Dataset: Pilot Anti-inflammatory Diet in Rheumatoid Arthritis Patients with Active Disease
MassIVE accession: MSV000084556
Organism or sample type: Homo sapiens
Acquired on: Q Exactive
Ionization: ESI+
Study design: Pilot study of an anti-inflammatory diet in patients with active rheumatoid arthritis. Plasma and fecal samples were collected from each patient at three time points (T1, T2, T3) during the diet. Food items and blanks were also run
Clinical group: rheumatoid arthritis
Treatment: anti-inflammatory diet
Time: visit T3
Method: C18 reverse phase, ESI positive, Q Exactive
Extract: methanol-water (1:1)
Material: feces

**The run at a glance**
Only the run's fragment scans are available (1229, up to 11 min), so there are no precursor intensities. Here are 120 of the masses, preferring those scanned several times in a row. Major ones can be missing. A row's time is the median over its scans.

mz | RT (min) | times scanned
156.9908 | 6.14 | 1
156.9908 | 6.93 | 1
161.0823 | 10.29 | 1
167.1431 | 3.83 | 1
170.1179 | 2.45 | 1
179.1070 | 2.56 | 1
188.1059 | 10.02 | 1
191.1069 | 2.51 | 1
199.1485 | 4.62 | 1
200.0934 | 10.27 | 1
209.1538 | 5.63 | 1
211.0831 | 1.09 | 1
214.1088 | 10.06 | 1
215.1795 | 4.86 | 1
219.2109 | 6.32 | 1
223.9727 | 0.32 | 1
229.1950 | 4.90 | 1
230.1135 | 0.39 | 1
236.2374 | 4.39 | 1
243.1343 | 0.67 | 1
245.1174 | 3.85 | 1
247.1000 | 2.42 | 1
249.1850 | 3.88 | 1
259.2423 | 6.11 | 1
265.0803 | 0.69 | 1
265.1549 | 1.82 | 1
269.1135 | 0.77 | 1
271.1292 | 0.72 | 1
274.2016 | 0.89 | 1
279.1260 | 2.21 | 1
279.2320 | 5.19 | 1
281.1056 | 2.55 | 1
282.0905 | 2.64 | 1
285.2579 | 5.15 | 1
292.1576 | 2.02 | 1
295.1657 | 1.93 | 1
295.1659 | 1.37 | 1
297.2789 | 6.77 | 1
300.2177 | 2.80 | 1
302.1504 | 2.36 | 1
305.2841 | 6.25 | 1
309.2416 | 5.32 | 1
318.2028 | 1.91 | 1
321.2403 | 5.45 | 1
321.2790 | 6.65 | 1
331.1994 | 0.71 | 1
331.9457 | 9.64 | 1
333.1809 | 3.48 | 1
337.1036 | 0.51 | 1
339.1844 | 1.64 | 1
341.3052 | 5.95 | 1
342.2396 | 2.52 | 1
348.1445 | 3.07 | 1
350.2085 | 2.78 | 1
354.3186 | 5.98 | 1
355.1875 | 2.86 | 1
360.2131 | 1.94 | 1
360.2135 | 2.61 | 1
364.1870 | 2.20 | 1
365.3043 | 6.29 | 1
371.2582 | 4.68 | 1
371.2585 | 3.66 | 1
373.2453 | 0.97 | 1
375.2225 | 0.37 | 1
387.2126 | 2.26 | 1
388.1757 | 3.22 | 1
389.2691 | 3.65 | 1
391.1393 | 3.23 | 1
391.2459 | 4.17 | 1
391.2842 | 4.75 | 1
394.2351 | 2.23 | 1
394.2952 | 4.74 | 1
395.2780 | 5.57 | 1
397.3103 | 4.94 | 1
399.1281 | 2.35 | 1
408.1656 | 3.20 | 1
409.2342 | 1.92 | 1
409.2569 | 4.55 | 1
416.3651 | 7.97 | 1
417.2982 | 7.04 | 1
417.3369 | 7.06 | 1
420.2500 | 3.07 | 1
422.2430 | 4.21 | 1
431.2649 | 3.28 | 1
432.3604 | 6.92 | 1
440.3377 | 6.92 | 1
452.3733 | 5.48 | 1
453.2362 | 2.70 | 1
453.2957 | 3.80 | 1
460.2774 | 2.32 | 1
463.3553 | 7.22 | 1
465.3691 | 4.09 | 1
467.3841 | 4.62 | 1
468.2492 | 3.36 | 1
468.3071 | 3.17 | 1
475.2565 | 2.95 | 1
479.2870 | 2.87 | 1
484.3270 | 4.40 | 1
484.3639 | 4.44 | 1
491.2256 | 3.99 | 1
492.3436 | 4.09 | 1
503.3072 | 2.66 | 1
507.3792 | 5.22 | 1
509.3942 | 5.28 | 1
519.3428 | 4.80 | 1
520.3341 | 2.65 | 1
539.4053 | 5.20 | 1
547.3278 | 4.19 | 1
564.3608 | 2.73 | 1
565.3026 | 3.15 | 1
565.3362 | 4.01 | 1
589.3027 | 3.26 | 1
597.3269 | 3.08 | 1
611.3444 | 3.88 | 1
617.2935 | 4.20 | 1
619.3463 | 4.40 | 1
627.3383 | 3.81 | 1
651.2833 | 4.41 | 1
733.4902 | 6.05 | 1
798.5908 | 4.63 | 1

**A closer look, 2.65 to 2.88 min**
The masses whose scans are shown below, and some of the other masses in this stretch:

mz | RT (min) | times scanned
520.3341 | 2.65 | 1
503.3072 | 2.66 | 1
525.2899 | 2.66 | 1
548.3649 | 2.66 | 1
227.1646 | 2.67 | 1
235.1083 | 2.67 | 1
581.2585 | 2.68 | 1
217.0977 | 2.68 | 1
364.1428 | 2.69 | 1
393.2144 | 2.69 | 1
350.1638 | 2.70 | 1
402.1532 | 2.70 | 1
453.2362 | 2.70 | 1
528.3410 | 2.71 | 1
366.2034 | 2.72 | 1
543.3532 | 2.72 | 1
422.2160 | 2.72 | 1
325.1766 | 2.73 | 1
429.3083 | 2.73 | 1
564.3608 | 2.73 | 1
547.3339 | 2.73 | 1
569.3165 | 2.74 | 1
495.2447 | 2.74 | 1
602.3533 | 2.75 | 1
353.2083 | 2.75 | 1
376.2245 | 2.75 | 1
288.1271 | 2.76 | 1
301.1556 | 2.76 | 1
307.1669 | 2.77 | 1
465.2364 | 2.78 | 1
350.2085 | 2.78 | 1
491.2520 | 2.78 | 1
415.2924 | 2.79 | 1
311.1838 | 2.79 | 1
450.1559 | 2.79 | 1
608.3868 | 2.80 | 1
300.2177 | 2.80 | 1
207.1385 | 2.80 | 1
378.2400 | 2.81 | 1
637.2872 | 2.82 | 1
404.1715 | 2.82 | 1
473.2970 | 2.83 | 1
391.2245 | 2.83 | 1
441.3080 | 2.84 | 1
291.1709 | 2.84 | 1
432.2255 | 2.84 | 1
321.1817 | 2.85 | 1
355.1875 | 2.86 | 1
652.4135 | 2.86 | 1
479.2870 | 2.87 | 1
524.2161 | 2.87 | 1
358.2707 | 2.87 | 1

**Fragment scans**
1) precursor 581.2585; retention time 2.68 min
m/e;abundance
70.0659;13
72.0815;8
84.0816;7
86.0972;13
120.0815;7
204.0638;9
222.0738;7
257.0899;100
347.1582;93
Fragments with one fitting formula: 120.0815 C8H10N+, 86.0972 C5H12N+, 84.0816 C5H10N+, 72.0815 C4H10N+, 70.0659 C4H8N+.

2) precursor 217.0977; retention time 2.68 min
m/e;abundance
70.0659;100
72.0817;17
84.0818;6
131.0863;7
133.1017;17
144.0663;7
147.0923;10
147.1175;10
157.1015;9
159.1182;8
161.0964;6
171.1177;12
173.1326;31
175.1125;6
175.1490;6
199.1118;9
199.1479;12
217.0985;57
Ion formula probably C12H13N2O2+. This ion alone may not settle the call. Estimated probability 0.88.
Assigned peaks:
  70.0659 = C4H8N+
  131.0863 = C10H11+ (C2H2N2O2 lost)
  133.1017 = C10H13+ (C2N2O2 lost)
  147.0923 = C9H11N2+ (C3H2O2 lost)
  161.0964 = C11H13O+ (CN2O lost)
  217.0985 = C12H13N2O2+ (precursor)

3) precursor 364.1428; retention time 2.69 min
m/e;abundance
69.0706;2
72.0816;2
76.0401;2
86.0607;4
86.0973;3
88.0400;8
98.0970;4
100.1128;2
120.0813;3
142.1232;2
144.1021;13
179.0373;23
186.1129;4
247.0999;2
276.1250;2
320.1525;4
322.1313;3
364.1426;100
Ion C18H23ClN3O3+, likely [M+H]+ of C18H22ClN3O3; structure open. Estimated probability 0.89.
Candidates for C18H22ClN3O3 [M+H]+, with the chance of each:
  CC(=O)N(CCCC(C)Nc1ccnc2cc(Cl)ccc12)CC(=O)O (in silico) (21%)
  none of these (79%)
Assigned peaks:
  69.0706 = C5H9+
  72.0816 = C4H10N+
  76.0401 = C2H6NO2+
  86.0607 = C4H8NO+
  86.0973 = C5H12N+
  88.0400 = C3H6NO2+
  98.0970 = C6H12N+
  100.1128 = C6H14N+
  120.0813 = C8H10N+
  142.1232 = C8H16NO+
  144.1021 = C7H14NO2+
  179.0373 = C9H8ClN2+
  186.1129 = C9H16NO3+
  247.0999 = C14H16ClN2+
  320.1525 = C17H23ClN3O+ (CO2 lost)
  364.1426 = C18H23ClN3O3+ (precursor)

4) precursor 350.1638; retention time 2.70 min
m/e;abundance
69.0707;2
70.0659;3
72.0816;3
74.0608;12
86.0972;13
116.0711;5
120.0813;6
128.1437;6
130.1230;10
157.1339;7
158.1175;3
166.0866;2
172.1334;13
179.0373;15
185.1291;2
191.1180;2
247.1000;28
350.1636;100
Ion C18H25ClN3O2+, likely [M+H]+ of C18H24ClN3O2; structure open. Estimated probability 0.82. Likely class: Quinolines and derivatives. A better scan would help confirm this.
Candidates for C18H24ClN3O2 [M+H]+, with the chance of each:
  CCN(CCCC(C)Nc1ccnc2cc(Cl)ccc12)CC(=O)O (in silico) (15%)
  none of these (85%)
Assigned peaks:
  69.0707 = C5H9+
  70.0659 = C4H8N+
  72.0816 = C4H10N+
  74.0608 = C3H8NO+
  86.0972 = C5H12N+
  116.0711 = C5H10NO2+
  120.0813 = C8H10N+
  128.1437 = C8H18N+
  130.1230 = C7H16NO+
  157.1339 = C8H17N2O+
  158.1175 = C8H16NO2+
  166.0866 = C9H12NO2+
  172.1334 = C9H18NO2+
  179.0373 = C9H8ClN2+
  185.1291 = C9H17N2O2+
  191.1180 = C11H15N2O+
  247.1000 = C14H16ClN2+
  350.1636 = C18H25ClN3O2+ (precursor)

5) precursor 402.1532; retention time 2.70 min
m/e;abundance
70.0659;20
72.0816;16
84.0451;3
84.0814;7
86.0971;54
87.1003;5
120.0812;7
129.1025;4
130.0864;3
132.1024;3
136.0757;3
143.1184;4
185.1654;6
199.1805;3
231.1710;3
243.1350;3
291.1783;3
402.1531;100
Fragments with one fitting formula: 143.1184 C7H15N2O+, 132.1024 C6H14NO2+, 130.0864 C6H12NO2+, 129.1025 C6H13N2O+, 120.0812 C8H10N+, 86.0971 C5H12N+, 84.0814 C5H10N+, 84.0451 C4H6NO+, 72.0816 C4H10N+, 70.0659 C4H8N+.

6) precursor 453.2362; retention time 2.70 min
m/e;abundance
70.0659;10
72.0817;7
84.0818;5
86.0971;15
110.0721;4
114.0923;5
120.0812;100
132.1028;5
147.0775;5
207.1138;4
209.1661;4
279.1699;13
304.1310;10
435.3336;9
Fragments with one fitting formula: 132.1028 C6H14NO2+, 120.0812 C8H10N+, 114.0923 C6H12NO+, 86.0971 C5H12N+, 70.0659 C4H8N+.

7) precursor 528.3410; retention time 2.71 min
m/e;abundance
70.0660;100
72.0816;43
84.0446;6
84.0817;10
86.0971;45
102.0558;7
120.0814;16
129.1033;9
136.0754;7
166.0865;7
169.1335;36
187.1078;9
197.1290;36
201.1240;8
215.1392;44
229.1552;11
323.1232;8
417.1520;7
Ion formula probably C25H46N5O7+. A better scan would help confirm this. Estimated probability 0.51.
Assigned peaks:
  70.0660 = C4H8N+
  72.0816 = C4H10N+
  84.0446 = C4H6NO+
  84.0817 = C5H10N+
  86.0971 = C5H12N+
  102.0558 = C4H8NO2+
  120.0814 = C8H10N+
  129.1033 = C6H13N2O+
  136.0754 = C8H10NO+
  166.0865 = C9H12NO2+
  169.1335 = C9H17N2O+
  187.1078 = C8H15N2O3+
  197.1290 = C10H17N2O2+
  201.1240 = C9H17N2O3+
  215.1392 = C10H19N2O3+
  229.1552 = C11H21N2O3+

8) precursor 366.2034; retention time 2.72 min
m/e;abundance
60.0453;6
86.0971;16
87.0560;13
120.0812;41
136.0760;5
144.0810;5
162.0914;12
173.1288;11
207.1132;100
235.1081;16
Ion C18H28N3O5+, likely [M+H]+ of C18H27N3O5; structure open. Estimated probability 0.99. Likely class: Polypeptides.
Candidates for C18H27N3O5 [M+H]+, with the chance of each:
  Ser-Phe-Leu, CC(C)CC(NC(=O)C(Cc1ccccc1)NC(=O)C(N)CO)C(=O)O (20%)
  Ser-Phe-Ile, CCC(C)C(NC(=O)C(Cc1ccccc1)NC(=O)C(N)CO)C(=O)O (14%)
  none of these (66%)
Assigned peaks:
  60.0453 = C2H6NO+
  86.0971 = C5H12N+
  87.0560 = C3H7N2O+
  120.0812 = C8H10N+
  136.0760 = C8H10NO+
  144.0810 = C10H10N+
  162.0914 = C10H12NO+
  173.1288 = C8H17N2O2+
  207.1132 = C11H15N2O2+
  235.1081 = C12H15N2O3+

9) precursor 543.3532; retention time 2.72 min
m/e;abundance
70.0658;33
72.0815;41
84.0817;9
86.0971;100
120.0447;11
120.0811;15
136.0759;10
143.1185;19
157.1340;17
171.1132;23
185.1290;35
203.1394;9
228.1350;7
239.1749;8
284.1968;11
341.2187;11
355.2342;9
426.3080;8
Fragments with one fitting formula: 171.1132 C8H15N2O2+, 157.1340 C8H17N2O+, 143.1185 C7H15N2O+, 136.0759 C8H10NO+, 120.0811 C8H10N+, 86.0971 C5H12N+, 84.0817 C5H10N+, 72.0815 C4H10N+, 70.0658 C4H8N+.

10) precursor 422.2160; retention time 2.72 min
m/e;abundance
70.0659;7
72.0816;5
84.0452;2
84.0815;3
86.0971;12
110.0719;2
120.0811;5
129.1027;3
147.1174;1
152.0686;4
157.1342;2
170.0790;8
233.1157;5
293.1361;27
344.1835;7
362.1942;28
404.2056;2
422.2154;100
Fragments with one fitting formula: 157.1342 C8H17N2O+, 147.1174 C11H15+, 129.1027 C6H13N2O+, 120.0811 C8H10N+, 110.0719 C5H8N3+, 86.0971 C5H12N+, 84.0815 C5H10N+, 84.0452 C4H6NO+, 72.0816 C4H10N+, 70.0659 C4H8N+. Ranked ion formulas (unconfirmed): C20H33NNaO7+ 0.10.

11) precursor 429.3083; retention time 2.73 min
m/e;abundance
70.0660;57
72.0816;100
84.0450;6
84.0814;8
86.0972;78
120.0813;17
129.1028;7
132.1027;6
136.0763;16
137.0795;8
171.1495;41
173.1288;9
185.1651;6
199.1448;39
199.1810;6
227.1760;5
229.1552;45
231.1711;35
Ion C21H41N4O5+, likely [M+H]+ of C21H40N4O5; structure open. Estimated probability 0.94.
Assigned peaks:
  70.0660 = C4H8N+
  72.0816 = C4H10N+
  84.0450 = C4H6NO+
  84.0814 = C5H10N+
  86.0972 = C5H12N+
  120.0813 = C8H10N+
  129.1028 = C6H13N2O+
  132.1027 = C6H14NO2+
  136.0763 = C8H10NO+
  171.1495 = C9H19N2O+
  173.1288 = C8H17N2O2+
  185.1651 = C10H21N2O+
  199.1448 = C10H19N2O2+
  199.1810 = C11H23N2O+
  227.1760 = C12H23N2O2+
  229.1552 = C11H21N2O3+
  231.1711 = C11H23N2O3+

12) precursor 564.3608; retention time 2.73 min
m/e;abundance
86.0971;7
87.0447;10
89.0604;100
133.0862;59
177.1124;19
Composition C24H54NO13+; not identified further. Estimated probability 1.00. Likely class: Organooxygen compounds.
Assigned peaks:
  87.0447 = C4H7O2+
  89.0604 = C4H9O2+
  133.0862 = C6H13O3+
  177.1124 = C8H17O4+

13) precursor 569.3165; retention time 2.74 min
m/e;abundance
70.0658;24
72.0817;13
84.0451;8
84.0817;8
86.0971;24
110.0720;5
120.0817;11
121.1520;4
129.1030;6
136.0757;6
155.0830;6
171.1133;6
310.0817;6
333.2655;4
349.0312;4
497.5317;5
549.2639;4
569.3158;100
Fragments with one fitting formula: 171.1133 C8H15N2O2+, 129.1030 C6H13N2O+, 120.0817 C8H10N+, 110.0720 C5H8N3+, 86.0971 C5H12N+, 84.0817 C5H10N+, 84.0451 C4H6NO+, 70.0658 C4H8N+.

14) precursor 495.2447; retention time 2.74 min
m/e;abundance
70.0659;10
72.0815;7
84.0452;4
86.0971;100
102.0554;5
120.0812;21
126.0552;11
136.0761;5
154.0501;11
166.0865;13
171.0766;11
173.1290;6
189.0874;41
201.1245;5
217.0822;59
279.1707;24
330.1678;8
Ion C23H35N4O8+, likely [M+H]+ of C23H34N4O8; structure open. Estimated probability 0.95. Likely class: Polypeptides.
Candidates for C23H34N4O8 [M+H]+, with the chance of each:
  CC(C)CC(NC(=O)C(CO)NC(=O)C(N)CCC(=O)O)C(=O)NC(Cc1ccccc1)C(=O)O (in silico) (20%)
  none of these (80%)
Assigned peaks:
  70.0659 = C4H8N+
  72.0815 = C4H10N+
  84.0452 = C4H6NO+
  86.0971 = C5H12N+
  102.0554 = C4H8NO2+
  120.0812 = C8H10N+
  126.0552 = C6H8NO2+
  136.0761 = C8H10NO+
  154.0501 = C7H8NO3+
  166.0865 = C9H12NO2+
  171.0766 = C7H11N2O3+
  173.1290 = C8H17N2O2+
  189.0874 = C7H13N2O4+
  201.1245 = C9H17N2O3+
  217.0822 = C8H13N2O5+
  279.1707 = C15H23N2O3+
  330.1678 = C14H24N3O6+

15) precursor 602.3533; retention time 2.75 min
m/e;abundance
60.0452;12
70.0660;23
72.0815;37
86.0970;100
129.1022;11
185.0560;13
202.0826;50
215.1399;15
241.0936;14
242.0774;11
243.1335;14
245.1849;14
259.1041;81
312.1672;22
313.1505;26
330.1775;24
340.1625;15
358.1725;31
Fragments with one fitting formula: 86.0970 C5H12N+, 72.0815 C4H10N+, 70.0660 C4H8N+, 60.0452 C2H6NO+.

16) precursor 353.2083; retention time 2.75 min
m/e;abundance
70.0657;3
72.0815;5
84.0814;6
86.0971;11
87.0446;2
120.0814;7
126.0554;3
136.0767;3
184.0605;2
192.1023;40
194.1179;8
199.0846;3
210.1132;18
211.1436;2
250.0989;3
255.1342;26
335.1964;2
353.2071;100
Ion formula probably C18H29N2O5+. Estimated probability 0.53.
Assigned peaks:
  70.0657 = C4H8N+
  72.0815 = C4H10N+
  84.0814 = C5H10N+
  86.0971 = C5H12N+
  87.0446 = C4H7O2+
  120.0814 = C8H10N+
  126.0554 = C6H8NO2+
  136.0767 = C8H10NO+
  184.0605 = C8H10NO4+
  192.1023 = C11H14NO2+
  194.1179 = C11H16NO2+
  210.1132 = C11H16NO3+
  255.1342 = C12H19N2O4+ (C6H10O lost)
  335.1964 = C18H27N2O4+ (H2O lost)
  353.2071 = C18H29N2O5+ (precursor)

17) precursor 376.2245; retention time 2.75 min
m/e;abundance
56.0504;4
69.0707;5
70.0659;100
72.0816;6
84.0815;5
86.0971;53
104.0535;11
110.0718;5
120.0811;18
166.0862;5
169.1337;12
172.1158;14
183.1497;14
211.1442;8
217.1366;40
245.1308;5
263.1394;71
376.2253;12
Ion C20H30N3O4+, likely [M+H]+ of C20H29N3O4; structure open. Estimated probability 0.76.
Assigned peaks:
  56.0504 = C3H6N+
  69.0707 = C5H9+
  70.0659 = C4H8N+
  72.0816 = C4H10N+
  84.0815 = C5H10N+
  86.0971 = C5H12N+
  110.0718 = C5H8N3+
  120.0811 = C8H10N+
  166.0862 = C9H12NO2+
  169.1337 = C9H17N2O+
  183.1497 = C10H19N2O+
  211.1442 = C11H19N2O2+
  263.1394 = C14H19N2O3+
  376.2253 = C20H30N3O4+ (precursor)

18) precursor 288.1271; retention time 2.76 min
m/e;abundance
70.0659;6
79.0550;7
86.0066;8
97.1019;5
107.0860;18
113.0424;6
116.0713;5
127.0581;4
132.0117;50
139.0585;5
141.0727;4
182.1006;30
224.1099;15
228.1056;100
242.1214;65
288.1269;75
Ion C13H22NO4S+, likely [M+H]+ of C13H21NO4S; structure open. Estimated probability 0.88. Likely class: Carboxylic acids and derivatives.
Assigned peaks:
  70.0659 = C4H8N+
  79.0550 = C6H7+
  86.0066 = C3H4NS+
  97.1019 = C7H13+
  107.0860 = C8H11+
  113.0424 = C6H9S+
  116.0713 = C5H10NO2+
  127.0581 = C7H11S+
  132.0117 = C4H6NO2S+
  139.0585 = C8H11S+
  141.0727 = C8H13S+
  182.1006 = C10H16NS+
  228.1056 = C11H18NO2S+ (C2H4O2 lost)
  242.1214 = C12H20NO2S+ (CH2O2 lost)
  288.1269 = C13H22NO4S+ (precursor)

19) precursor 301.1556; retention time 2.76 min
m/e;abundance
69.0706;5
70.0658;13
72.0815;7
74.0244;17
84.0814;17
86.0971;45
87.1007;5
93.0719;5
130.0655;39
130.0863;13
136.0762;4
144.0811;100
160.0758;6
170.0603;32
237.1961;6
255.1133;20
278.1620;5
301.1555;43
Composition C17H21N2O3+; not identified further. Estimated probability 0.99.
Assigned peaks:
  69.0706 = C5H9+
  70.0658 = C4H8N+
  72.0815 = C4H10N+
  74.0244 = C2H4NO2+
  84.0814 = C5H10N+
  86.0971 = C5H12N+
  130.0655 = C9H8N+
  130.0863 = C6H12NO2+
  136.0762 = C8H10NO+
  144.0811 = C10H10N+
  160.0758 = C10H10NO+
  170.0603 = C11H8NO+
  255.1133 = C15H15N2O2+ (C2H6O lost)
  301.1555 = C17H21N2O3+ (precursor)

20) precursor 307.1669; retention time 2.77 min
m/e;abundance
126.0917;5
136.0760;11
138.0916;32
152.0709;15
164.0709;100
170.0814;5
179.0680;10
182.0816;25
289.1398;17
Composition C16H23N2O4+; not identified further. Estimated probability 0.99.
Assigned peaks:
  126.0917 = C7H12NO+
  136.0760 = C8H10NO+
  138.0916 = C8H12NO+
  152.0709 = C8H10NO2+
  164.0709 = C9H10NO2+
  170.0814 = C8H12NO3+
  182.0816 = C9H12NO3+

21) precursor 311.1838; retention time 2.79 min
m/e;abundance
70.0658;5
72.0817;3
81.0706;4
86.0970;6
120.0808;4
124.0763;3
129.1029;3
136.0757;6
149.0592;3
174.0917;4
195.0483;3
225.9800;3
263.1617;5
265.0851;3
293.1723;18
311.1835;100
Fragments with one fitting formula: 129.1029 C6H13N2O+, 124.0763 C7H10NO+, 120.0808 C8H10N+, 86.0970 C5H12N+, 81.0706 C6H9+, 70.0658 C4H8N+. Ranked ion formulas (unconfirmed): C13H23N6O3+ 0.34.

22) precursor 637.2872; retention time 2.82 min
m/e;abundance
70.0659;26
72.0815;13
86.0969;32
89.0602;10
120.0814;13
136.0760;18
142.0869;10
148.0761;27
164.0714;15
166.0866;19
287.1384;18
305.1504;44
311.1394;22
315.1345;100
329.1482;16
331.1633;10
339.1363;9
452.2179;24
Ion formula probably C33H41N4O9+. Estimated probability 0.53.
Assigned peaks:
  70.0659 = C4H8N+
  72.0815 = C4H10N+
  86.0969 = C5H12N+
  120.0814 = C8H10N+
  136.0760 = C8H10NO+
  142.0869 = C7H12NO2+
  148.0761 = C9H10NO+
  164.0714 = C9H10NO2+
  166.0866 = C9H12NO2+
  287.1384 = C13H21NO6+•
  305.1504 = C16H21N2O4+
  311.1394 = C18H19N2O3+
  315.1345 = C17H19N2O4+
  329.1482 = C15H23NO7+•
  339.1363 = C19H19N2O4+
  452.2179 = C25H30N3O5+

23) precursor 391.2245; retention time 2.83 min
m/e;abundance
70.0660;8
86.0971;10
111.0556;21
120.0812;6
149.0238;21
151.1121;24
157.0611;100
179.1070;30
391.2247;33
Fragments with one fitting formula: 157.0611 C6H9N2O3+, 151.1121 C10H15O+, 120.0812 C8H10N+, 111.0556 C5H7N2O+, 86.0971 C5H12N+, 70.0660 C4H8N+. Ranked ion formulas (unconfirmed): C21H31N2O5+ 0.11.

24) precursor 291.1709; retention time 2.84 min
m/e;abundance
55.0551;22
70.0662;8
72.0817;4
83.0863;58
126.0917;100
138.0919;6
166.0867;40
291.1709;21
Ion formula probably C16H23N2O3+. Estimated probability 0.68.
Assigned peaks:
  55.0551 = C4H7+
  70.0662 = C4H8N+
  72.0817 = C4H10N+
  83.0863 = C6H11+
  126.0917 = C7H12NO+
  138.0919 = C8H12NO+
  166.0867 = C9H12NO2+
  291.1709 = C16H23N2O3+ (precursor)

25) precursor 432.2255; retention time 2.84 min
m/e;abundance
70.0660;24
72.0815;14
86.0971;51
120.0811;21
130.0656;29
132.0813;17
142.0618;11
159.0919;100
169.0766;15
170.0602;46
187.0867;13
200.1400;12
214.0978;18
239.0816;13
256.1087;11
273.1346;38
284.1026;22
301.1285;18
[M+H]+ of C21H29N5O5; a weak lead is CC(C)CC(NC(=O)C(Cc1c[nH]c2ccccc12)NC(=O)C(N)CC(N)=O)C(=O)O or something close to it. Estimated probability 0.51. Likely class: Polypeptides.
Assigned peaks:
  70.0660 = C4H8N+
  72.0815 = C4H10N+
  86.0971 = C5H12N+
  120.0811 = C8H10N+
  130.0656 = C9H8N+
  132.0813 = C9H10N+
  142.0618 = C5H8N3O2+
  159.0919 = C10H11N2+
  169.0766 = C11H9N2+
  170.0602 = C11H8NO+
  187.0867 = C11H11N2O+
  200.1400 = C9H18N3O2+
  214.0978 = C12H12N3O+
  239.0816 = C14H11N2O2+
  256.1087 = C14H14N3O2+
  273.1346 = C14H17N4O2+

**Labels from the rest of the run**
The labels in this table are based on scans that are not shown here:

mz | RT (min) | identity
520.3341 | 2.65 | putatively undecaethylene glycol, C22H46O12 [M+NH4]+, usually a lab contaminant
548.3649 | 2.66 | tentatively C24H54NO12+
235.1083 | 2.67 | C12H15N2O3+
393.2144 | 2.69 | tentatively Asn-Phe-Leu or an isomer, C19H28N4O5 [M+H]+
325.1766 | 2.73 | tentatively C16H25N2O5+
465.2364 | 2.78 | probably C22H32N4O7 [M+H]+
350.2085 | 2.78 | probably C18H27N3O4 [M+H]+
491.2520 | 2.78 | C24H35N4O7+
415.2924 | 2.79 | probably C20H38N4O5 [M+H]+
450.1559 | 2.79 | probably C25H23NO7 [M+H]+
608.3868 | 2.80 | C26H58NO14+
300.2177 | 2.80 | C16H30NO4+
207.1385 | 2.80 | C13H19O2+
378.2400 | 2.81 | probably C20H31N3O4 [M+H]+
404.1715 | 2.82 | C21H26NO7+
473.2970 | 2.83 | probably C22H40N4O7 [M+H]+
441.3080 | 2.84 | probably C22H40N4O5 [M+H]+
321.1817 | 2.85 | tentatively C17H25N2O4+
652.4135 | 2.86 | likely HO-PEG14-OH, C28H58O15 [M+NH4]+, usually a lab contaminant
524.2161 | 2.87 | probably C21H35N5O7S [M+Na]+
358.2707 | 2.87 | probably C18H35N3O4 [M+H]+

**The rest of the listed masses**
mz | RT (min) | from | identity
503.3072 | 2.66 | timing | probably [M+H]+ of the molecule that gives 520.3341 (putatively undecaethylene glycol), usually a lab contaminant
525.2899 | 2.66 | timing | probably [M+Na]+ of the molecule that gives 520.3341 (putatively undecaethylene glycol), usually a lab contaminant
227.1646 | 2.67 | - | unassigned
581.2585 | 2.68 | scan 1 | unassigned
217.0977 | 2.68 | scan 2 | tentatively C12H13N2O2+
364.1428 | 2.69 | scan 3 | probably C18H22ClN3O3 [M+H]+
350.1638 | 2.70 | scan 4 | probably C18H24ClN3O2 [M+H]+
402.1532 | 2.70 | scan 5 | unassigned
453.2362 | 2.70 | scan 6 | unassigned
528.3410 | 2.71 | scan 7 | tentatively C25H46N5O7+
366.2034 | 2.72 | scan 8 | probably C18H27N3O5 [M+H]+
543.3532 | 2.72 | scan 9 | unassigned
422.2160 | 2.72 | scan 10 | unassigned
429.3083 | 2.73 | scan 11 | probably C21H40N4O5 [M+H]+
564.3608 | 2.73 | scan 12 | C24H54NO13+
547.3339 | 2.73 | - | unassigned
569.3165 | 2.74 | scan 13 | unassigned
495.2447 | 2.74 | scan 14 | probably C23H34N4O8 [M+H]+
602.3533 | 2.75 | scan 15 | unassigned
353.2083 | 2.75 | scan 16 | tentatively C18H29N2O5+
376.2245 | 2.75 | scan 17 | probably C20H29N3O4 [M+H]+
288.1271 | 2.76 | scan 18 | probably C13H21NO4S [M+H]+
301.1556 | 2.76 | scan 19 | C17H21N2O3+
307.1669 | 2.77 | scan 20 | C16H23N2O4+
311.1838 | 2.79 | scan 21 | unassigned
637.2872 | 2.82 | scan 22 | tentatively C33H41N4O9+
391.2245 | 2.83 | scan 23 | unassigned
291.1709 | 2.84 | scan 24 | tentatively C16H23N2O3+
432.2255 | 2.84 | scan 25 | tentatively CC(C)CC(NC(=O)C(Cc1c[nH]c2ccccc12)NC(=O)C(N)CC(N)=O)C(=O)O or an isomer, C21H29N5O5 [M+H]+
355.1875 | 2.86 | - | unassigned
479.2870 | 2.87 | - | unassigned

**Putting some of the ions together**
- At 2.65 min, 3 masses probably come from one molecule, putatively undecaethylene glycol (C22H46O12), usually a lab contaminant: 520.3341 [M+NH4]+, 503.3072 [M+H]+ and 525.2899 [M+Na]+.